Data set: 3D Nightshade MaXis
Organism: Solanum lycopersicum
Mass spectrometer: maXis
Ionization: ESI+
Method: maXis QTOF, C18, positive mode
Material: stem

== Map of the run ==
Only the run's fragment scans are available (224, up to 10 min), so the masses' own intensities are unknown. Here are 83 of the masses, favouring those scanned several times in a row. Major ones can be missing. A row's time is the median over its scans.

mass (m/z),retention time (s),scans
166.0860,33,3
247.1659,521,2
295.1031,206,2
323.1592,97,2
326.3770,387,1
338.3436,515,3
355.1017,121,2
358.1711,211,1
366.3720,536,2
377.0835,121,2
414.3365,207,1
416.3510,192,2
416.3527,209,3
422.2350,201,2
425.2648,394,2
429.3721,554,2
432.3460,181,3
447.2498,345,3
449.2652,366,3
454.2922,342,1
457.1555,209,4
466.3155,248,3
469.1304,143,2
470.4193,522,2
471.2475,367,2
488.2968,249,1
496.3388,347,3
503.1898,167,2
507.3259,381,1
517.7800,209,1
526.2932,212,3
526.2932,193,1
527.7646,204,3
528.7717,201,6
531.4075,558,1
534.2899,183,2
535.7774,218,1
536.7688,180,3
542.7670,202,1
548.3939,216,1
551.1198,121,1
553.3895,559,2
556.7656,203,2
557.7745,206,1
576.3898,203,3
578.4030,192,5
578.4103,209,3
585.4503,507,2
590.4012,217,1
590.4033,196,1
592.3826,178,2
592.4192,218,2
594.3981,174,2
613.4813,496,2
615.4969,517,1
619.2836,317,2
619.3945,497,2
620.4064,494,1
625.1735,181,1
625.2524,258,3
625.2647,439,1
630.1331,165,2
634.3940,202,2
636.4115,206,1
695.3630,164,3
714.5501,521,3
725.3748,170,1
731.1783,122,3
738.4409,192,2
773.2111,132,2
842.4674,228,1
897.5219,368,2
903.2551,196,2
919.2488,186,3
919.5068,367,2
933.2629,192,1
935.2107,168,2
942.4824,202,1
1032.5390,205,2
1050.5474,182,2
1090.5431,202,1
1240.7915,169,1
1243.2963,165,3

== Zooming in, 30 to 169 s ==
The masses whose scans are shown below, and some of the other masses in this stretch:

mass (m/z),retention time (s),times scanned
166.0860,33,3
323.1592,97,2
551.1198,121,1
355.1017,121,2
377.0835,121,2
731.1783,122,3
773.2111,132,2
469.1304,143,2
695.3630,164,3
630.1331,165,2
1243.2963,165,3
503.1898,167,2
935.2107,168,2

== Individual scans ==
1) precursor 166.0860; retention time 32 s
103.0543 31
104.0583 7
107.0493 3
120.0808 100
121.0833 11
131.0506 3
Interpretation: Best structure, with high confidence: Phenylalanine, NC(Cc1ccccc1)C(=O)O (C9H11NO2, [M+H]+). Confidence 0.93. Likely class: Carboxylic acids and derivatives.
Peak assignments:
120.0808 C8H10N+ phenylalanine immonium
103.0543 C8H7+ (CH5NO2 lost)
Chance of each structure for C9H11NO2 [M+H]+:
Phenylalanine, NC(Cc1ccccc1)C(=O)O: 0.93
none of these: 0.07

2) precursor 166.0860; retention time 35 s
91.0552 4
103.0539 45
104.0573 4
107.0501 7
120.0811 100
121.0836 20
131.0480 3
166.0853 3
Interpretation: Best structure, with high confidence: Phenylalanine, NC(Cc1ccccc1)C(=O)O (C9H11NO2, [M+H]+). Confidence 0.93. Likely class: Carboxylic acids and derivatives.
Peak assignments:
166.0853 C9H12NO2+ (precursor)
120.0811 C8H10N+ phenylalanine immonium
107.0501 C7H7O+ (C2H5NO lost)
103.0539 C8H7+ (CH5NO2 lost)
Chance of each structure for C9H11NO2 [M+H]+:
Phenylalanine, NC(Cc1ccccc1)C(=O)O: 0.93
none of these: 0.07

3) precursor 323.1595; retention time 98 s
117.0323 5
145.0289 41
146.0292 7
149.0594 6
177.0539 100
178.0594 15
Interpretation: Ion C16H23N2O5+, likely [M+H]+ of C16H22N2O5; structure open. Confidence 1.00. Likely class: Cinnamic acids and derivatives.
Peak assignments:
177.0539 C10H9O3+
149.0594 C9H9O2+
145.0289 C9H5O2+
117.0323 C8H5O+
Chance of each structure for C16H22N2O5 [M+H]+:
Feruloyl lysine, COc1cc(C=CC(=O)NCCCCC(N)C(=O)O)ccc1O (in silico): 0.12
COc1cc(C=CC(=O)NC(CCCCN)C(=O)O)ccc1O (in silico): 0.03
none of these: 0.85

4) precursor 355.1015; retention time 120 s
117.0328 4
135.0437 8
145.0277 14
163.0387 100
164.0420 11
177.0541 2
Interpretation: [M+H]+ of Chlorogenic Acid (C16H18O9); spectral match. O=C(C=Cc1ccc(O)c(O)c1)OC1CC(O)(C(=O)O)CC(O)C1O Alternative with the same formula: Cryptochlorogenic acid (O=C(C=Cc1ccc(O)c(O)c1)OC1C(O)CC(O)(C(=O)O)CC1O).
Peak assignments:
163.0387 C9H7O3+
145.0277 C9H5O2+
135.0437 C8H7O2+
117.0328 C8H5O+

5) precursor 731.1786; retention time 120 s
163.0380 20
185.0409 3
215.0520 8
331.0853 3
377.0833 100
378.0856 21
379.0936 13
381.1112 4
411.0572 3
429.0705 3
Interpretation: Appears at about the same time as scan 4, and together they fit one molecule, C16H18O9, as [M+H]+ there and [2M+Na]+ here. So this ion is probably C32H36NaO18+.
Peak assignments:
215.0520 C7H12NaO6+
163.0380 C9H7O3+

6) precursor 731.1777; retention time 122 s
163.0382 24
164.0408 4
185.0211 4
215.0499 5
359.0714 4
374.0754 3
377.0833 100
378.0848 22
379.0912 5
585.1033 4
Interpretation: Appears at about the same time as scan 4, and together they fit one molecule, C16H18O9, as [M+H]+ there and [2M+Na]+ here. The ion is then C32H36NaO18+.
Peak assignments:
379.0912 C23H16NaO4+
163.0382 C9H7O3+

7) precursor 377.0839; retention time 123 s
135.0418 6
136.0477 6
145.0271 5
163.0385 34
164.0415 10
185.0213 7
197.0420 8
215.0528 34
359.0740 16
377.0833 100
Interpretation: Appears at about the same time as scan 4, and together they fit one molecule, C16H18O9, as [M+H]+ there and [M+Na]+ here. [M+Na]+ of Chlorogenic Acid (C16H18O9); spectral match. O=C(C=Cc1ccc(O)c(O)c1)OC1CC(O)(C(=O)O)CC(O)C1O Ambiguous: Cryptochlorogenic acid (O=C(C=Cc1ccc(O)c(O)c1)OC1C(O)CC(O)(C(=O)O)CC1O) fits too.
Peak assignments:
377.0833 C16H18NaO9+ (precursor)
359.0740 C16H16NaO8+ (H2O lost)
215.0528 C7H12NaO6+
197.0420 C7H10NaO5+
185.0213 C9H6NaO3+
163.0385 C9H7O3+

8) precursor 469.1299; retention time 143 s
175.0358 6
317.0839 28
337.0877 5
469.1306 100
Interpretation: Ion C19H26NaO12+, likely [M+Na]+ of C19H26O12; structure open. Confidence 0.99. Likely class: Organooxygen compounds.
Peak assignments:
469.1306 C19H26NaO12+ (precursor)
337.0877 C14H18NaO8+
175.0358 C8H8NaO3+
Chance of each structure for C19H26O12 [M+Na]+:
COc1ccc(C=O)c(OC2OC(COC3OCC(O)C(O)C3O)C(O)C(O)C2O)c1: 0.12
none of these: 0.88

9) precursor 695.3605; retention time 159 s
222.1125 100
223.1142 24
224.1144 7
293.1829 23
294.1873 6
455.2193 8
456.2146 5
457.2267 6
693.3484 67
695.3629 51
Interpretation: Ion C37H51N4O9+, likely [M+H]+ of C37H50N4O9; structure open. Confidence 0.93.
Peak assignments:
695.3629 C37H51N4O9+ (precursor)
293.1829 C11H25N4O5+
222.1125 C12H16NO3+
Chance of each structure for C37H50N4O9 [M+H]+:
O=C(CCc1ccc(O)c(O)c1)NCCCNCCCCN(CCCNC(=O)CCc1ccc(O)c(O)c1)C(=O)CCc1ccc(O)c(O)c1 (in silico): 0.18
NCCCN(CCCCN(CCCNC(=O)CCc1ccc(O)c(O)c1)C(=O)CCc1ccc(O)c(O)c1)C(=O)CCc1ccc(O)c(O)c1: 0.17
NCCCNCCCCNCCC(C(=O)CCc1ccc(O)c(O)c1)N(C(=O)CCc1ccc(O)c(O)c1)C(=O)CCc1ccc(O)c(O)c1: 0.05
none of these: 0.60

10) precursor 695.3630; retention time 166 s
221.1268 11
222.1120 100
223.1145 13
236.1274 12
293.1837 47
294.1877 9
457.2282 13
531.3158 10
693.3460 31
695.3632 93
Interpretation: Ion C37H51N4O9+, likely [M+H]+ of C37H50N4O9; structure open. Confidence 0.97.
Peak assignments:
695.3632 C37H51N4O9+ (precursor)
531.3158 C28H43N4O6+
457.2282 C20H33N4O8+
236.1274 C13H18NO3+
222.1120 C12H16NO3+
221.1268 C12H17N2O2+
Chance of each structure for C37H50N4O9 [M+H]+:
NCCCN(CCCCN(CCCNC(=O)CCc1ccc(O)c(O)c1)C(=O)CCc1ccc(O)c(O)c1)C(=O)CCc1ccc(O)c(O)c1: 0.19
O=C(CCc1ccc(O)c(O)c1)NCCCNCCCCN(CCCNC(=O)CCc1ccc(O)c(O)c1)C(=O)CCc1ccc(O)c(O)c1 (in silico): 0.19
none of these: 0.62

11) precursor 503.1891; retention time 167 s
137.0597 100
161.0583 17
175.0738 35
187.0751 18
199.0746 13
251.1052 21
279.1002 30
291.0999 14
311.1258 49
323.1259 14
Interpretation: The ion is C26H31O10+. Confidence 1.00.
Peak assignments:
323.1259 C20H19O4+
311.1258 C19H19O4+
291.0999 C19H15O3+
279.1002 C18H15O3+
251.1052 C17H15O2+
199.0746 C13H11O2+
187.0751 C12H11O2+
175.0738 C11H11O2+
161.0583 C10H9O2+
137.0597 C8H9O2+

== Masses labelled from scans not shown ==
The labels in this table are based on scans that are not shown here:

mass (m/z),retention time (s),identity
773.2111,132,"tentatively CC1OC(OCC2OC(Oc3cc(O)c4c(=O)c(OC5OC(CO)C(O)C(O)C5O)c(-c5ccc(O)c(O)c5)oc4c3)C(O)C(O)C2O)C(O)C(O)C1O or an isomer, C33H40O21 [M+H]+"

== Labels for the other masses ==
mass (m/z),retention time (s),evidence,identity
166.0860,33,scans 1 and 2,"Phenylalanine, C9H11NO2 [M+H]+"
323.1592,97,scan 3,probably C16H22N2O5 [M+H]+
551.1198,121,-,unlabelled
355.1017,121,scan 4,"putatively Chlorogenic Acid or an isomer, C16H18O9 [M+H]+"
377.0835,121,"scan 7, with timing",probably [M+Na]+ of the molecule that gives 355.1017 (putatively Chlorogenic Acid or an isomer)
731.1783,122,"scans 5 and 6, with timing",probably [2M+Na]+ of the molecule that gives 355.1017 (putatively Chlorogenic Acid or an isomer)
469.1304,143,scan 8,probably C19H26O12 [M+Na]+
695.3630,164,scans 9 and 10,probably C37H50N4O9 [M+H]+
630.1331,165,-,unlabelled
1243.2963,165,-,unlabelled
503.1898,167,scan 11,C26H31O10+
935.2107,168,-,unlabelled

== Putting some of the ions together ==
- At 121 s, 3 masses probably come from one molecule, putatively Chlorogenic Acid or an isomer (C16H18O9): 355.1017 [M+H]+, 377.0835 [M+Na]+ and 731.1783 [2M+Na]+.